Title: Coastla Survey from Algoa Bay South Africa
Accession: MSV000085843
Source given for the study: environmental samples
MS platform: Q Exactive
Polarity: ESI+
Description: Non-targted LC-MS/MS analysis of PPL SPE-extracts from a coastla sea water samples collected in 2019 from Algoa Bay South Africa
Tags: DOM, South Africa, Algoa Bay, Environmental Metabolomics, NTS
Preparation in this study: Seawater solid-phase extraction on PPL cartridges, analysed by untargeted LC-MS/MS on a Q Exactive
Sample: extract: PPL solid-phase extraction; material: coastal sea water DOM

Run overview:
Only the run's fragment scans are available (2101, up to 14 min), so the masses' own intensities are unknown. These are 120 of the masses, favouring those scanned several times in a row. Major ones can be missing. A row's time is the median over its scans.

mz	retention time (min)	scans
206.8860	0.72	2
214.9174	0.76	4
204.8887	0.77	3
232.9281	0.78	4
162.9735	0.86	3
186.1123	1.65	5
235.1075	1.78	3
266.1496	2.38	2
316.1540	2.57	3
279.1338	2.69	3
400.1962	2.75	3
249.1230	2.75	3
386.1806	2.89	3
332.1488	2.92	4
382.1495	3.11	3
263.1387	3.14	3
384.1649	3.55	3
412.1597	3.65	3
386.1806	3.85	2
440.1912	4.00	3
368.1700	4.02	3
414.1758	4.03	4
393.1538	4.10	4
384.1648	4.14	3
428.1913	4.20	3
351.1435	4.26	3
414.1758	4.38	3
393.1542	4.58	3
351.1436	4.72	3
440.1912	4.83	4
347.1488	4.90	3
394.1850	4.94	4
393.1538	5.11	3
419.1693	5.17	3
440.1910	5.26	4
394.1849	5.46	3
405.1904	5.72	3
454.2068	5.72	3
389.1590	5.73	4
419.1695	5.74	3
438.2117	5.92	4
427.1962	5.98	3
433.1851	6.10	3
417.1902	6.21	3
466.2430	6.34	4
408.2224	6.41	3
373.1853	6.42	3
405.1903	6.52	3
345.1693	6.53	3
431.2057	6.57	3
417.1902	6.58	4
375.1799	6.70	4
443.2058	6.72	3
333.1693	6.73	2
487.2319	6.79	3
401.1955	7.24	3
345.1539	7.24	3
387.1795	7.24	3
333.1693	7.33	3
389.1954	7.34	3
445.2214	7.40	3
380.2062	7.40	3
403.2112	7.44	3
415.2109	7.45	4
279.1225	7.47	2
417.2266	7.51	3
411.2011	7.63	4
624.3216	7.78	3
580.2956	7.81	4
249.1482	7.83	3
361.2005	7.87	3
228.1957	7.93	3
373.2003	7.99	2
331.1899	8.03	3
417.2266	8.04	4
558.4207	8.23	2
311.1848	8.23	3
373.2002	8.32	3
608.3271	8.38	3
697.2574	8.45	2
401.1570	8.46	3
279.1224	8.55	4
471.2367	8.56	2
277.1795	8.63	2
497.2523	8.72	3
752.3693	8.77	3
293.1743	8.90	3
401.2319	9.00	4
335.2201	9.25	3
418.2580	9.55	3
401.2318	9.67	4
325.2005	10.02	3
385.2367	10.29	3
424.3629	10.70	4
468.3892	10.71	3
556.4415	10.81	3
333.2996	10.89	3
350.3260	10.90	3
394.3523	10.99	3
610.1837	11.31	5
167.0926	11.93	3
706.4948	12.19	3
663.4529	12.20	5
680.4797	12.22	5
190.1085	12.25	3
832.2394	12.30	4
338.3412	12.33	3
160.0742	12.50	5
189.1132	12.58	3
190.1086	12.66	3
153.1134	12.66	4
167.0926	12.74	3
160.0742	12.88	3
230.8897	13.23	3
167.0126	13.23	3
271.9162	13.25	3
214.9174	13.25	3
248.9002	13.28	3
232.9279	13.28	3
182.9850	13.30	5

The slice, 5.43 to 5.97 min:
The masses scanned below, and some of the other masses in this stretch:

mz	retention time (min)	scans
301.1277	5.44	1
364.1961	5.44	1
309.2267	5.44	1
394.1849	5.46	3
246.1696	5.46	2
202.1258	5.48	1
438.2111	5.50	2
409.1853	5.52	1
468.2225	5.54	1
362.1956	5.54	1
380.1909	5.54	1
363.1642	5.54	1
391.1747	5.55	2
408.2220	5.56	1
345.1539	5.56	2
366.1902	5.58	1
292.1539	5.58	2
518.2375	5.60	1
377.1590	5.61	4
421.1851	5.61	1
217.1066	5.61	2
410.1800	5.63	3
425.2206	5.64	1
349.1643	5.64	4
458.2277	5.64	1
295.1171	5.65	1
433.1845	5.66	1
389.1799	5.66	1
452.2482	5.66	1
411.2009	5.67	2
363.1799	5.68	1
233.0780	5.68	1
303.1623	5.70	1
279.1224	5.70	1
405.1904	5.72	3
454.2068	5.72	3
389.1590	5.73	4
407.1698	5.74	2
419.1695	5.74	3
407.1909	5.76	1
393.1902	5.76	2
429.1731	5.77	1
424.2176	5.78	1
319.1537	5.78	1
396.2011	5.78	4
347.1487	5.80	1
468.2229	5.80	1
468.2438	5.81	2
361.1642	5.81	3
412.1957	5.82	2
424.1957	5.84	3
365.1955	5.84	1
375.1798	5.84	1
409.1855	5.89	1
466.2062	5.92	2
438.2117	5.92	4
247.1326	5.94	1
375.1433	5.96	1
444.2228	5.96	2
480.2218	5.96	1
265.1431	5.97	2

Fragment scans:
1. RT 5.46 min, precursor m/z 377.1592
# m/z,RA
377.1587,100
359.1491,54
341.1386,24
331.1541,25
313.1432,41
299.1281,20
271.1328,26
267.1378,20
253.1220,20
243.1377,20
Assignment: The ion is C20H25O7+. Estimated probability 1.00.
Peaks: m/z 243.1377 C16H19O2+; m/z 253.1220 C17H17O2+; m/z 267.1378 C18H19O2+; m/z 271.1328 C17H19O3+; m/z 299.1281 C18H19O4+; m/z 313.1432 C19H21O4+; m/z 331.1541 C19H23O5+; m/z 341.1386 C20H21O5+; m/z 359.1491 C20H23O6+; m/z 377.1587 C20H25O7+ precursor

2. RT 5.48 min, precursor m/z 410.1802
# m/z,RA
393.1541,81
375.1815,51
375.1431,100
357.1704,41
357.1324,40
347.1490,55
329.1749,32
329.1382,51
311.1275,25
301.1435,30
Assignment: C20H28NO8+; most likely C20H24O8 as [M+NH4]+. No structure assigned. Estimated probability 0.93.
Peaks: m/z 301.1435 C18H21O4+; m/z 311.1275 C19H19O4+; m/z 329.1382 C19H21O5+; m/z 347.1490 C19H23O6+; m/z 393.1541 C20H25O8+

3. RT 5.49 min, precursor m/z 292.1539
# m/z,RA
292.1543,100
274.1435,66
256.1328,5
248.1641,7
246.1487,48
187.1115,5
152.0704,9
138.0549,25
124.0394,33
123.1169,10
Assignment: C16H22NO4+; most likely C16H21NO4 as [M+H]+. No structure assigned. Estimated probability 0.96.
Peaks: m/z 123.1169 C9H15+; m/z 124.0394 C6H6NO2+; m/z 138.0549 C7H8NO2+; m/z 152.0704 C8H10NO2+; m/z 187.1115 C13H15O+; m/z 246.1487 C15H20NO2+; m/z 248.1641 C15H22NO2+; m/z 256.1328 C16H18NO2+; m/z 274.1435 C16H20NO3+; m/z 292.1543 C16H22NO4+ precursor

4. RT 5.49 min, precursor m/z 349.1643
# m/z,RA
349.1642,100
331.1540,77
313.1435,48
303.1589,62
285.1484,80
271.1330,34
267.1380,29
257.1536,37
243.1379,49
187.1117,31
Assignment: The ion is C19H25O6+. Estimated probability 1.00.
Peaks: m/z 187.1117 C13H15O+; m/z 243.1379 C16H19O2+; m/z 257.1536 C17H21O2+; m/z 267.1380 C18H19O2+; m/z 271.1330 C17H19O3+; m/z 285.1484 C18H21O3+; m/z 303.1589 C18H23O4+; m/z 313.1435 C19H21O4+; m/z 331.1540 C19H23O5+; m/z 349.1642 C19H25O6+ precursor

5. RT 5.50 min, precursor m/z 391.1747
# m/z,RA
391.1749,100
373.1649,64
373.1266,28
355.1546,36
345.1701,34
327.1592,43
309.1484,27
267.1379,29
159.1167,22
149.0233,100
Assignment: The ion is C21H27O7+. Estimated probability 1.00.
Peaks: m/z 149.0233 C8H5O3+; m/z 159.1167 C12H15+; m/z 267.1379 C18H19O2+; m/z 309.1484 C20H21O3+; m/z 327.1592 C20H23O4+; m/z 345.1701 C20H25O5+; m/z 355.1546 C21H23O5+; m/z 373.1649 C21H25O6+; m/z 391.1749 C21H27O7+ precursor

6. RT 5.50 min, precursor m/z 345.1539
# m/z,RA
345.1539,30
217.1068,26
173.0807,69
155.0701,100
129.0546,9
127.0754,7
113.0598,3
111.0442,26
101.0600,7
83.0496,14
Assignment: The ion is C16H25O8+. Estimated probability 0.92.
Peaks: m/z 83.0496 C5H7O+; m/z 101.0600 C5H9O2+; m/z 111.0442 C6H7O2+; m/z 127.0754 C7H11O2+; m/z 129.0546 C6H9O3+; m/z 155.0701 C8H11O3+; m/z 173.0807 C8H13O4+; m/z 217.1068 C10H17O5+; m/z 345.1539 C16H25O8+ precursor

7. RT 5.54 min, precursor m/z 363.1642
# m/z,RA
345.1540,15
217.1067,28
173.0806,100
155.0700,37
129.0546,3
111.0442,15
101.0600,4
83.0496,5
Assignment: [M+H]+ of C16H26O9; best candidate, uncertain: O=C(O)CCCCC(=O)OCCOCCOC(=O)CCCCC(=O)O. Estimated probability 0.56. Class: Carboxylic acids and derivatives.
Chance of each structure for C16H26O9 [M+H]+: 0.56 O=C(O)CCCCC(=O)OCCOCCOC(=O)CCCCC(=O)O; 0.44 not listed
Peaks: m/z 83.0496 C5H7O+; m/z 101.0600 C5H9O2+; m/z 111.0442 C6H7O2+; m/z 155.0700 C8H11O3+; m/z 173.0806 C8H13O4+; m/z 217.1067 C10H17O5+; m/z 345.1540 C16H25O8+

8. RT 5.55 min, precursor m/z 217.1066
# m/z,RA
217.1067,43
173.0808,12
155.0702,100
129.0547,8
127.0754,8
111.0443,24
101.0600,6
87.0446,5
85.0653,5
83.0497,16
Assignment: The ion is C10H17O5+. May be an in-source fragment. Estimated probability 0.90.
Peaks: m/z 83.0497 C5H7O+; m/z 85.0653 C5H9O+; m/z 87.0446 C4H7O2+; m/z 101.0600 C5H9O2+; m/z 111.0443 C6H7O2+; m/z 127.0754 C7H11O2+; m/z 129.0547 C6H9O3+; m/z 155.0702 C8H11O3+; m/z 173.0808 C8H13O4+; m/z 217.1067 C10H17O5+ precursor

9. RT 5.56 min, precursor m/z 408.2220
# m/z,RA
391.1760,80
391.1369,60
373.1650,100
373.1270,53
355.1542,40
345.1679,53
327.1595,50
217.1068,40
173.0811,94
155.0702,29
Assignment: Ion formula probably C18H34NO9+. A better scan would help confirm this. Much of the strong signal is not assigned to this ion.

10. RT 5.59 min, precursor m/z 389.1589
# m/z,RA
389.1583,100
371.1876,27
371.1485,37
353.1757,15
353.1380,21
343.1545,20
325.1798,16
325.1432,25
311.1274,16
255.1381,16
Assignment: The ion is C21H25O7+. Estimated probability 1.00.
Peaks: m/z 255.1381 C17H19O2+; m/z 311.1274 C19H19O4+; m/z 325.1432 C20H21O4+; m/z 343.1545 C20H23O5+; m/z 353.1380 C21H21O5+; m/z 371.1485 C21H23O6+; m/z 389.1583 C21H25O7+ precursor

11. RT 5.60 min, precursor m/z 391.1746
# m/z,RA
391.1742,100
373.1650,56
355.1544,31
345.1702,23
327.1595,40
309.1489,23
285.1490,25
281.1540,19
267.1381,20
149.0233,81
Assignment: The ion is C21H27O7+. Estimated probability 1.00.
Peaks: m/z 149.0233 C8H5O3+; m/z 267.1381 C18H19O2+; m/z 281.1540 C19H21O2+; m/z 285.1490 C18H21O3+; m/z 309.1489 C20H21O3+; m/z 327.1595 C20H23O4+; m/z 345.1702 C20H25O5+; m/z 355.1544 C21H23O5+; m/z 373.1650 C21H25O6+; m/z 391.1742 C21H27O7+ precursor

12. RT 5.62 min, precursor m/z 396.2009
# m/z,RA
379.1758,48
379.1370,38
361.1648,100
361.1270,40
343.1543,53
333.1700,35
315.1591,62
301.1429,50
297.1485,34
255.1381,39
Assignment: C20H30NO7+; most likely C20H26O7 as [M+NH4]+. No structure assigned. Estimated probability 0.94.
Peaks: m/z 255.1381 C17H19O2+; m/z 297.1485 C19H21O3+; m/z 315.1591 C19H23O4+; m/z 333.1700 C19H25O5+; m/z 343.1543 C20H23O5+; m/z 361.1648 C20H25O6+; m/z 379.1758 C20H27O7+

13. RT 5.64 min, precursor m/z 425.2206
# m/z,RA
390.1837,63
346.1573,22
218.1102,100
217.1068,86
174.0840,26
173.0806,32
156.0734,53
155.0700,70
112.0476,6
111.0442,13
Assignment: Neutral losses: H2O + NH3 to 390.1837. Low-mass fragments fit 111.0442 C6H7O2+.

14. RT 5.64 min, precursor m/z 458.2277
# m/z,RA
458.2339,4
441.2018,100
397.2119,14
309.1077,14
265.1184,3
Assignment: Ion formula probably C24H32N3O6+. Estimated probability 0.69.
Peaks: m/z 309.1077 C14H17N2O6+; m/z 397.2119 C23H29N2O4+; m/z 441.2018 C24H29N2O6+; m/z 458.2339 C24H32N3O6+ precursor

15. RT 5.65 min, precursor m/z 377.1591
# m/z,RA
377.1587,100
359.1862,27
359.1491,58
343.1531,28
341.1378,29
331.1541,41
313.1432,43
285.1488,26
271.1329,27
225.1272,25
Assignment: The ion is C20H25O7+. Estimated probability 1.00.
Peaks: m/z 225.1272 C16H17O+; m/z 271.1329 C17H19O3+; m/z 285.1488 C18H21O3+; m/z 313.1432 C19H21O4+; m/z 331.1541 C19H23O5+; m/z 359.1491 C20H23O6+; m/z 377.1587 C20H25O7+ precursor

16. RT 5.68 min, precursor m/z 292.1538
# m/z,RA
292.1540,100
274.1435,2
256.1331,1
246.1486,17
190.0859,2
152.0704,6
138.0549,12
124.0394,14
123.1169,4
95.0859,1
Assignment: C16H22NO4+; most likely C16H21NO4 as [M+H]+. No structure assigned. Estimated probability 0.98.
Peaks: m/z 95.0859 C7H11+; m/z 123.1169 C9H15+; m/z 124.0394 C6H6NO2+; m/z 138.0549 C7H8NO2+; m/z 152.0704 C8H10NO2+; m/z 190.0859 C11H12NO2+; m/z 246.1486 C15H20NO2+; m/z 256.1331 C16H18NO2+; m/z 274.1435 C16H20NO3+; m/z 292.1540 C16H22NO4+ precursor

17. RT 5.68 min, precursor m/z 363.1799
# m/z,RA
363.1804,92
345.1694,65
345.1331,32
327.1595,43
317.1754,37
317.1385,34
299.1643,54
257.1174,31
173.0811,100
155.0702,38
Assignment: C20H27O6+; most likely C20H26O6 as [M+H]+. No structure assigned. Estimated probability 0.84.
Peaks: m/z 155.0702 C8H11O3+; m/z 173.0811 C8H13O4+; m/z 257.1174 C16H17O3+; m/z 299.1643 C19H23O3+; m/z 317.1385 C18H21O5+; m/z 317.1754 C19H25O4+; m/z 327.1595 C20H23O4+; m/z 345.1694 C20H25O5+; m/z 363.1804 C20H27O6+ precursor

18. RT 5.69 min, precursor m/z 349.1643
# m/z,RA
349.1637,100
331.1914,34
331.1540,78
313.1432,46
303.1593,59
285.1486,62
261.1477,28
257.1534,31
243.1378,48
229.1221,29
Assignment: C19H25O6+; most likely C19H24O6 as [M+H]+. No structure assigned. Estimated probability 0.88.
Peaks: m/z 229.1221 C15H17O2+; m/z 243.1378 C16H19O2+; m/z 257.1534 C17H21O2+; m/z 285.1486 C18H21O3+; m/z 303.1593 C18H23O4+; m/z 313.1432 C19H21O4+; m/z 331.1540 C19H23O5+; m/z 349.1637 C19H25O6+ precursor

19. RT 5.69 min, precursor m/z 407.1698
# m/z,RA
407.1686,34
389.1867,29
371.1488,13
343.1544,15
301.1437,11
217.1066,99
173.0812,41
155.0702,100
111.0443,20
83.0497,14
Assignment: C21H27O8+; most likely C21H26O8 as [M+H]+. No structure assigned. Estimated probability 0.83.
Peaks: m/z 83.0497 C5H7O+; m/z 111.0443 C6H7O2+; m/z 155.0702 C8H11O3+; m/z 173.0812 C8H13O4+; m/z 217.1066 C10H17O5+; m/z 301.1437 C18H21O4+; m/z 343.1544 C20H23O5+; m/z 371.1488 C21H23O6+; m/z 407.1686 C21H27O8+ precursor

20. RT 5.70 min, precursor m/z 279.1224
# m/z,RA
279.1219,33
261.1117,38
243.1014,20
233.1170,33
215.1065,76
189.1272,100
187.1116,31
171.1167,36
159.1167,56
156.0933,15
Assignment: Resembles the [M+H]+ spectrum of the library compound (CC1C(=O)OC2C1CCC1(C)C(=O)C(=O)C(O)C(C)C21, m/z 281.1384); the precursor differs by -H2. (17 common, 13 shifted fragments) Likely C15H18O5, observed as [M+H]+. Reads as two fewer hydrogens (one more ring or double bond). The formula is firmer than the structure.
Peaks: m/z 156.0933 C12H12+•; m/z 159.1167 C12H15+; m/z 171.1167 C13H15+; m/z 187.1116 C13H15O+; m/z 189.1272 C13H17O+; m/z 215.1065 C14H15O2+; m/z 233.1170 C14H17O3+; m/z 243.1014 C15H15O3+; m/z 261.1117 C15H17O4+; m/z 279.1219 C15H19O5+ precursor

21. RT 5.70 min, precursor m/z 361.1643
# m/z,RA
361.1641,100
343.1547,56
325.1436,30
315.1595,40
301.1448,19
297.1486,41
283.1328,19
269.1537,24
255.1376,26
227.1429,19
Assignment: The ion is C20H25O6+. Estimated probability 1.00.
Peaks: m/z 227.1429 C16H19O+; m/z 255.1376 C17H19O2+; m/z 269.1537 C18H21O2+; m/z 283.1328 C18H19O3+; m/z 297.1486 C19H21O3+; m/z 301.1448 C18H21O4+; m/z 315.1595 C19H23O4+; m/z 325.1436 C20H21O4+; m/z 343.1547 C20H23O5+; m/z 361.1641 C20H25O6+ precursor

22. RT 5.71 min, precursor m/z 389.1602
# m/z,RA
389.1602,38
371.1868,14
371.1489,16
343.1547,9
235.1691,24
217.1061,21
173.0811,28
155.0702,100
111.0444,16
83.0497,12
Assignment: The ion is C21H25O7+. Estimated probability 0.93.
Peaks: m/z 83.0497 C5H7O+; m/z 111.0444 C6H7O2+; m/z 155.0702 C8H11O3+; m/z 173.0811 C8H13O4+; m/z 343.1547 C20H23O5+; m/z 371.1489 C21H23O6+; m/z 389.1602 C21H25O7+ precursor

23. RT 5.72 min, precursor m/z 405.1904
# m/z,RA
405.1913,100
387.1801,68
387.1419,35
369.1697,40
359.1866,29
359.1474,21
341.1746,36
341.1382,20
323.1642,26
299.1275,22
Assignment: C22H29O7+; most likely C22H28O7 as [M+H]+. No structure assigned. Estimated probability 0.84.
Peaks: m/z 299.1275 C18H19O4+; m/z 323.1642 C21H23O3+; m/z 341.1382 C20H21O5+; m/z 341.1746 C21H25O4+; m/z 359.1866 C21H27O5+; m/z 369.1697 C22H25O5+; m/z 387.1801 C22H27O6+; m/z 405.1913 C22H29O7+ precursor

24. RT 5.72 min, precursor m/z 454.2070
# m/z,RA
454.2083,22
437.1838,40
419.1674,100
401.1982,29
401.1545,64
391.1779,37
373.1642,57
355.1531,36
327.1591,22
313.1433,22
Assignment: C22H32NO9+; most likely C22H28O9 as [M+NH4]+. No structure assigned. Estimated probability 0.93.
Peaks: m/z 313.1433 C19H21O4+; m/z 327.1591 C20H23O4+; m/z 373.1642 C21H25O6+; m/z 454.2083 C22H32NO9+ precursor

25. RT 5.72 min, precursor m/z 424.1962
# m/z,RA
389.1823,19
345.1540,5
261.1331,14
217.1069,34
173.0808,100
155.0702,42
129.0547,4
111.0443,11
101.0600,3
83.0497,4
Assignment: The ion is C21H30NO8+. This ion alone may not settle the call. Estimated probability 0.92.
Peaks: m/z 111.0443 C6H7O2+; m/z 129.0547 C6H9O3+; m/z 155.0702 C8H11O3+; m/z 173.0808 C8H13O4+; m/z 217.1069 C10H17O5+; m/z 261.1331 C12H21O6+; m/z 345.1540 C16H25O8+

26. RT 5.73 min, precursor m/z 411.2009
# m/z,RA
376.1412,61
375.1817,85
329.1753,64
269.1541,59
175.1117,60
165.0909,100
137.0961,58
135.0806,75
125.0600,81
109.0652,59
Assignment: C21H31O8+; most likely C21H30O8 as [M+H]+. No structure assigned. Estimated probability 0.79.
Peaks: m/z 109.0652 C7H9O+; m/z 125.0600 C7H9O2+; m/z 135.0806 C9H11O+; m/z 137.0961 C9H13O+; m/z 165.0909 C10H13O2+; m/z 175.1117 C12H15O+; m/z 269.1541 C18H21O2+; m/z 329.1753 C20H25O4+; m/z 375.1817 C21H27O6+

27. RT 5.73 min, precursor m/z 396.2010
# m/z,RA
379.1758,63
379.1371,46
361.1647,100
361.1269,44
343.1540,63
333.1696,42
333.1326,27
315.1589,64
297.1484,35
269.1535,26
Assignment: C20H30NO7+; most likely C20H26O7 as [M+NH4]+. No structure assigned. Estimated probability 0.96.
Peaks: m/z 269.1535 C18H21O2+; m/z 297.1484 C19H21O3+; m/z 315.1589 C19H23O4+; m/z 333.1696 C19H25O5+; m/z 343.1540 C20H23O5+; m/z 361.1647 C20H25O6+; m/z 379.1758 C20H27O7+

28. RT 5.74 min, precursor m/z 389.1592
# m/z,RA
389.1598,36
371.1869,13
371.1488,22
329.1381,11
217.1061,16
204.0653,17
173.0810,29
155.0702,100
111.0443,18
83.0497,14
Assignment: The ion is C21H25O7+. Estimated probability 0.93.
Peaks: m/z 83.0497 C5H7O+; m/z 111.0443 C6H7O2+; m/z 155.0702 C8H11O3+; m/z 173.0810 C8H13O4+; m/z 329.1381 C19H21O5+; m/z 371.1488 C21H23O6+; m/z 389.1598 C21H25O7+ precursor

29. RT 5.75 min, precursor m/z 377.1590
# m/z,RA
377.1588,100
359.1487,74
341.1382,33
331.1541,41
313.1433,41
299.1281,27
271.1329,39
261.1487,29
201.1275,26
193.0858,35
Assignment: The ion is C20H25O7+. Estimated probability 1.00.
Peaks: m/z 193.0858 C11H13O3+; m/z 201.1275 C14H17O+; m/z 261.1487 C16H21O3+; m/z 271.1329 C17H19O3+; m/z 299.1281 C18H19O4+; m/z 313.1433 C19H21O4+; m/z 331.1541 C19H23O5+; m/z 341.1382 C20H21O5+; m/z 359.1487 C20H23O6+; m/z 377.1588 C20H25O7+ precursor

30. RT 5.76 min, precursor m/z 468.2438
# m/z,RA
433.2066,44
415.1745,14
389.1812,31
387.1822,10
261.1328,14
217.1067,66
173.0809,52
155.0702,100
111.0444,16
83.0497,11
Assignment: C20H38NO11+; most likely C20H34O11 as [M+NH4]+. No structure assigned. Estimated probability 0.89. Class: Carboxylic acids and derivatives.
Chance of each structure for C20H34O11 [M+NH4]+: 0.07 O=C(O)CCCCC(=O)OCCOCCOCCOCCOC(=O)CCCCC(=O)O; 0.05 O=C(CCCCC(=O)OCCOCCOC(=O)CCCCC(=O)OCCO)OCCO (in silico); 0.88 not listed
Peaks: m/z 83.0497 C5H7O+; m/z 111.0444 C6H7O2+; m/z 155.0702 C8H11O3+; m/z 173.0809 C8H13O4+; m/z 217.1067 C10H17O5+; m/z 261.1328 C12H21O6+; m/z 389.1812 C18H29O9+; m/z 433.2066 C20H33O10+

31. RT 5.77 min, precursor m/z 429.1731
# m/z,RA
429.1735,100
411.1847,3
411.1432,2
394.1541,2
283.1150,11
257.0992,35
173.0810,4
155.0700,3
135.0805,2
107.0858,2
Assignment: C18H30NaO10+; most likely C18H30O10 as [M+Na]+. No structure assigned. This ion alone may not settle the call. Estimated probability 0.78.
Peaks: m/z 107.0858 C8H11+; m/z 135.0805 C9H11O+; m/z 155.0700 C8H11O3+; m/z 173.0810 C8H13O4+; m/z 257.0992 C10H18NaO6+; m/z 283.1150 C12H20NaO6+; m/z 429.1735 C18H30NaO10+ precursor

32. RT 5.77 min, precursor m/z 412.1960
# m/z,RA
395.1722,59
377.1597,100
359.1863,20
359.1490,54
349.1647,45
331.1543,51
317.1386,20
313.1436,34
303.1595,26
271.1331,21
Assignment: C20H30NO8+; most likely C20H26O8 as [M+NH4]+. No structure assigned. Estimated probability 0.97.
Peaks: m/z 271.1331 C17H19O3+; m/z 303.1595 C18H23O4+; m/z 313.1436 C19H21O4+; m/z 317.1386 C18H21O5+; m/z 331.1543 C19H23O5+; m/z 349.1647 C19H25O6+; m/z 359.1490 C20H23O6+; m/z 377.1597 C20H25O7+

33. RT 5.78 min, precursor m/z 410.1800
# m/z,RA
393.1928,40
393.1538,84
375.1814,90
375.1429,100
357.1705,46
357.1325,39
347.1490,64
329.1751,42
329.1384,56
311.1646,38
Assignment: C20H28NO8+; most likely C20H24O8 as [M+NH4]+. No structure assigned.

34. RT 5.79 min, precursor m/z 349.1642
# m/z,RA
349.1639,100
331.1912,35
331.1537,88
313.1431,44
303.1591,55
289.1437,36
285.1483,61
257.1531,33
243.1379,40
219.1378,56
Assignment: The ion is C19H25O6+. Estimated probability 1.00.
Peaks: m/z 219.1378 C14H19O2+; m/z 243.1379 C16H19O2+; m/z 257.1531 C17H21O2+; m/z 285.1483 C18H21O3+; m/z 289.1437 C17H21O4+; m/z 303.1591 C18H23O4+; m/z 313.1431 C19H21O4+; m/z 331.1537 C19H23O5+; m/z 349.1639 C19H25O6+ precursor

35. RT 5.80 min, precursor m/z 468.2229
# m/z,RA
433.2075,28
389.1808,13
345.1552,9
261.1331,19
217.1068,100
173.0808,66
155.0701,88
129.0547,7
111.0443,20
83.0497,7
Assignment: Ion formula probably C23H34NO9+. This ion alone may not settle the call. Estimated probability 0.89.
Peaks: m/z 83.0497 C5H7O+; m/z 111.0443 C6H7O2+; m/z 129.0547 C6H9O3+; m/z 155.0701 C8H11O3+; m/z 173.0808 C8H13O4+; m/z 217.1068 C10H17O5+; m/z 261.1331 C12H21O6+; m/z 345.1552 C16H25O8+; m/z 389.1808 C18H29O9+

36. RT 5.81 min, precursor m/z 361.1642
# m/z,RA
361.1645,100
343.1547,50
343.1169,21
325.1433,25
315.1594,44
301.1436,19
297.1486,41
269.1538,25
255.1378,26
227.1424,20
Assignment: The ion is C20H25O6+. Estimated probability 1.00.
Peaks: m/z 227.1424 C16H19O+; m/z 255.1378 C17H19O2+; m/z 269.1538 C18H21O2+; m/z 297.1486 C19H21O3+; m/z 301.1436 C18H21O4+; m/z 315.1594 C19H23O4+; m/z 325.1433 C20H21O4+; m/z 343.1547 C20H23O5+; m/z 361.1645 C20H25O6+ precursor

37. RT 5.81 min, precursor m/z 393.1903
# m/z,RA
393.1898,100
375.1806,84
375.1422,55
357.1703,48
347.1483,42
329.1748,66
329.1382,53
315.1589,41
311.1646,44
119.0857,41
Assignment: C21H29O7+; most likely C21H28O7 as [M+H]+. No structure assigned. Estimated probability 0.87.
Peaks: m/z 119.0857 C9H11+; m/z 311.1646 C20H23O3+; m/z 315.1589 C19H23O4+; m/z 329.1382 C19H21O5+; m/z 329.1748 C20H25O4+; m/z 357.1703 C21H25O5+; m/z 375.1806 C21H27O6+; m/z 393.1898 C21H29O7+ precursor

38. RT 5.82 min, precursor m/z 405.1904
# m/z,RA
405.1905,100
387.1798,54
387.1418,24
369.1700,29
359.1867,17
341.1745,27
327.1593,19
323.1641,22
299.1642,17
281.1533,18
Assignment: C22H29O7+; most likely C22H28O7 as [M+H]+. No structure assigned. Estimated probability 0.82.
Peaks: m/z 281.1533 C19H21O2+; m/z 299.1642 C19H23O3+; m/z 323.1641 C21H23O3+; m/z 327.1593 C20H23O4+; m/z 341.1745 C21H25O4+; m/z 359.1867 C21H27O5+; m/z 369.1700 C22H25O5+; m/z 387.1798 C22H27O6+; m/z 405.1905 C22H29O7+ precursor

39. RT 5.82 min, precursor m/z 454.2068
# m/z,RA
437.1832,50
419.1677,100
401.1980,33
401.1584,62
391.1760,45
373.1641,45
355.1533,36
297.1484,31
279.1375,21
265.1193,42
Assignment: C22H32NO9+; most likely C22H28O9 as [M+NH4]+. No structure assigned. Estimated probability 0.92.
Peaks: m/z 279.1375 C19H19O2+; m/z 297.1484 C19H21O3+; m/z 391.1760 C21H27O7+

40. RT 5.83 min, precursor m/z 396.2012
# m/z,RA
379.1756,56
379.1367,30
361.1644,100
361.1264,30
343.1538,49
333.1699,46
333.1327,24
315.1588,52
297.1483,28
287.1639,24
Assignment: C20H30NO7+; most likely C20H26O7 as [M+NH4]+. No structure assigned. Estimated probability 0.97.
Peaks: m/z 287.1639 C18H23O3+; m/z 297.1483 C19H21O3+; m/z 315.1588 C19H23O4+; m/z 333.1699 C19H25O5+; m/z 343.1538 C20H23O5+; m/z 361.1644 C20H25O6+; m/z 379.1756 C20H27O7+

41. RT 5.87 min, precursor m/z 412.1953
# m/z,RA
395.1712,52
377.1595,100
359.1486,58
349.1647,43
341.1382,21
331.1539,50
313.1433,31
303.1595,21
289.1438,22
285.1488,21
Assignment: C20H30NO8+; most likely C20H26O8 as [M+NH4]+. No structure assigned. Estimated probability 0.96.
Peaks: m/z 285.1488 C18H21O3+; m/z 289.1438 C17H21O4+; m/z 303.1595 C18H23O4+; m/z 313.1433 C19H21O4+; m/z 331.1539 C19H23O5+; m/z 341.1382 C20H21O5+; m/z 349.1647 C19H25O6+; m/z 359.1486 C20H23O6+; m/z 377.1595 C20H25O7+; m/z 395.1712 C20H27O8+

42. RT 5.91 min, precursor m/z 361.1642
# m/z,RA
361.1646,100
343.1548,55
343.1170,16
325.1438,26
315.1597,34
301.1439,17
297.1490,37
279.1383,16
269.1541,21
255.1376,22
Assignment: The ion is C20H25O6+. Estimated probability 1.00.
Peaks: m/z 255.1376 C17H19O2+; m/z 269.1541 C18H21O2+; m/z 279.1383 C19H19O2+; m/z 297.1490 C19H21O3+; m/z 301.1439 C18H21O4+; m/z 315.1597 C19H23O4+; m/z 325.1438 C20H21O4+; m/z 343.1548 C20H23O5+; m/z 361.1646 C20H25O6+ precursor

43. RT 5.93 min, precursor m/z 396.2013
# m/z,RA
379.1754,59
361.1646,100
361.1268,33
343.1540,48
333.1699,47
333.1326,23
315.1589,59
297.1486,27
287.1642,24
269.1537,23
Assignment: C20H30NO7+; most likely C20H26O7 as [M+NH4]+. No structure assigned. Estimated probability 0.96.
Peaks: m/z 269.1537 C18H21O2+; m/z 287.1642 C18H23O3+; m/z 297.1486 C19H21O3+; m/z 315.1589 C19H23O4+; m/z 333.1699 C19H25O5+; m/z 343.1540 C20H23O5+; m/z 361.1646 C20H25O6+; m/z 379.1754 C20H27O7+

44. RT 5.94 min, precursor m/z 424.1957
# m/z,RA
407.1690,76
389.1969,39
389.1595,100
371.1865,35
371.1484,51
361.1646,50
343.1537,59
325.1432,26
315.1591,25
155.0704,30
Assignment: C21H30NO8+; most likely C21H26O8 as [M+NH4]+. No structure assigned. Estimated probability 0.90.
Peaks: m/z 155.0704 C8H11O3+; m/z 315.1591 C19H23O4+; m/z 325.1432 C20H21O4+; m/z 343.1537 C20H23O5+; m/z 361.1646 C20H25O6+; m/z 389.1595 C21H25O7+

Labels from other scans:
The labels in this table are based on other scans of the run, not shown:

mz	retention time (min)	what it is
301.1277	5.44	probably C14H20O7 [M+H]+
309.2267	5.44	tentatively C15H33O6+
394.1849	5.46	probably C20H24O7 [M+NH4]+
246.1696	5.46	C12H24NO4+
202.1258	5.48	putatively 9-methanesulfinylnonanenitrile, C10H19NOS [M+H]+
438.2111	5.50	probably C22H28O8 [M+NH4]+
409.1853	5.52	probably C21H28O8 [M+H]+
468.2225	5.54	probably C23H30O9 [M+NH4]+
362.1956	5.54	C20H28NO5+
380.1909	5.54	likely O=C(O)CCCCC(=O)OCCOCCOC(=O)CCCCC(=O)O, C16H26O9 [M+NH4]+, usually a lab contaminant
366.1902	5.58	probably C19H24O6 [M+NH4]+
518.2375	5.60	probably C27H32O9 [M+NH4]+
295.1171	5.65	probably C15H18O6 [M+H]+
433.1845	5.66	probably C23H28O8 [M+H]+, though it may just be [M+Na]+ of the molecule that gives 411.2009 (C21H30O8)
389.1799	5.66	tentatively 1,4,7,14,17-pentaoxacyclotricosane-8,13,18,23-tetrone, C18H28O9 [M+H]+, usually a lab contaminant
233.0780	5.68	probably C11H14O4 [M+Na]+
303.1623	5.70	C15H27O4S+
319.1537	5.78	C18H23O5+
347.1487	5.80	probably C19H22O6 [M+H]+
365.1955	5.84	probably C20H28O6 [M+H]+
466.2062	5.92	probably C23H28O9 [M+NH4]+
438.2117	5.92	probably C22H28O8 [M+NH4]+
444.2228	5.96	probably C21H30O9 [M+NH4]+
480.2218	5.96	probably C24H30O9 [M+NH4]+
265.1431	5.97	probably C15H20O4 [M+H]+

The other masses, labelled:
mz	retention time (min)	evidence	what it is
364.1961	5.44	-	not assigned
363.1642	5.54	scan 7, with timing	probably [M+H]+ of the molecule that gives 380.1909 (likely O=C(O)CCCCC(=O)OCCOCCOC(=O)CCCCC(=O)O), usually a lab contaminant
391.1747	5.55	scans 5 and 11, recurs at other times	C21H27O7+ (perhaps background, or a peak's tail)
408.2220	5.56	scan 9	tentatively C18H34NO9+ (the spectrum may be mixed)
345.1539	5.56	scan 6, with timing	probably [M+H-H2O]+ of the molecule that gives 380.1909 (likely O=C(O)CCCCC(=O)OCCOCCOC(=O)CCCCC(=O)O), usually a lab contaminant
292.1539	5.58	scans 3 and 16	probably C16H21NO4 [M+H]+
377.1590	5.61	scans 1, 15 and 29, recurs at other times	C20H25O7+ (perhaps background, or a peak's tail)
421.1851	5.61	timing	probably [2M+H]+ of the molecule that gives 233.0780 (C11H14O4)
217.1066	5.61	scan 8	C10H17O5+
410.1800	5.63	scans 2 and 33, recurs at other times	probably C20H24O8 [M+NH4]+ (perhaps background, or a peak's tail)
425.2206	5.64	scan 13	not assigned
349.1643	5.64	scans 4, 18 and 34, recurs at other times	probably C19H24O6 [M+H]+ (perhaps background, or a peak's tail)
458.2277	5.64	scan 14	tentatively C24H32N3O6+
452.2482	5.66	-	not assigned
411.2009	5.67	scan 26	probably C21H30O8 [M+H]+
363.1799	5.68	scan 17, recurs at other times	probably C20H26O6 [M+H]+ (perhaps background, or a peak's tail)
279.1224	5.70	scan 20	probably C15H18O5 [M+H]+
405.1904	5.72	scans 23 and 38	probably C22H28O7 [M+H]+
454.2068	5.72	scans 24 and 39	probably C22H28O9 [M+NH4]+
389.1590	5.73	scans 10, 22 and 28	C21H25O7+
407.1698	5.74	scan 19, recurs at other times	probably C21H26O8 [M+H]+ (perhaps background, or a peak's tail)
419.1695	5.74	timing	probably [M+H-H2O]+ of the molecule that gives 454.2068 (C22H28O9)
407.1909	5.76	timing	probably [M+H]+ of the molecule that gives 429.1731 (C18H30O10)
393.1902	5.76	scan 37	probably C21H28O7 [M+H]+
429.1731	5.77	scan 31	probably C18H30O10 [M+Na]+
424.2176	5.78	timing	probably [M+NH4]+ of the molecule that gives 429.1731 (C18H30O10)
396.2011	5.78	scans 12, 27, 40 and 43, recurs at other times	probably C20H26O7 [M+NH4]+ (perhaps background, or a peak's tail)
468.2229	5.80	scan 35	tentatively C23H34NO9+
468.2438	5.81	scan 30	probably C20H34O11 [M+NH4]+
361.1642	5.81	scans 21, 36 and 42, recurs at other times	C20H25O6+ (perhaps background, or a peak's tail)
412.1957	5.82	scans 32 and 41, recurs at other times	probably C20H26O8 [M+NH4]+ (perhaps background, or a peak's tail)
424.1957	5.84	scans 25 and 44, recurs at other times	probably C21H26O8 [M+NH4]+ (perhaps background, or a peak's tail)
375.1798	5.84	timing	probably [M+H-H2O]+ of the molecule that gives 393.1902 (C21H28O7)
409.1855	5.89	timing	probably [M+H-H2O]+ of the molecule that gives 444.2228 (C21H30O9)
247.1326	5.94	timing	probably [M+H-H2O]+ of the molecule that gives 265.1431 (C15H20O4)
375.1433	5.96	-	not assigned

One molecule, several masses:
- At 5.54 min, 3 masses probably come from one molecule, likely O=C(O)CCCCC(=O)OCCOCCOC(=O)CCCCC(=O)O (C16H26O9), usually a lab contaminant: 380.1909 [M+NH4]+, 363.1642 [M+H]+ and 345.1539 [M+H-H2O]+.
- At 5.68 min, 2 masses probably come from one molecule, C11H14O4: 233.0780 [M+Na]+ and 421.1851 [2M+H]+.
- At 5.72 min, 2 masses probably come from one molecule, C22H28O9: 454.2068 [M+NH4]+ and 419.1695 [M+H-H2O]+.
- At 5.76 min, 2 masses probably come from one molecule, C21H28O7: 393.1902 [M+H]+ and 375.1798 [M+H-H2O]+.
- At 5.77 min, 3 masses probably come from one molecule, C18H30O10: 429.1731 [M+Na]+, 407.1909 [M+H]+ and 424.2176 [M+NH4]+.
- At 5.96 min, 2 masses probably come from one molecule, C21H30O9: 444.2228 [M+NH4]+ and 409.1855 [M+H-H2O]+.
- At 5.97 min, 2 masses probably come from one molecule, C15H20O4: 265.1431 [M+H]+ and 247.1326 [M+H-H2O]+.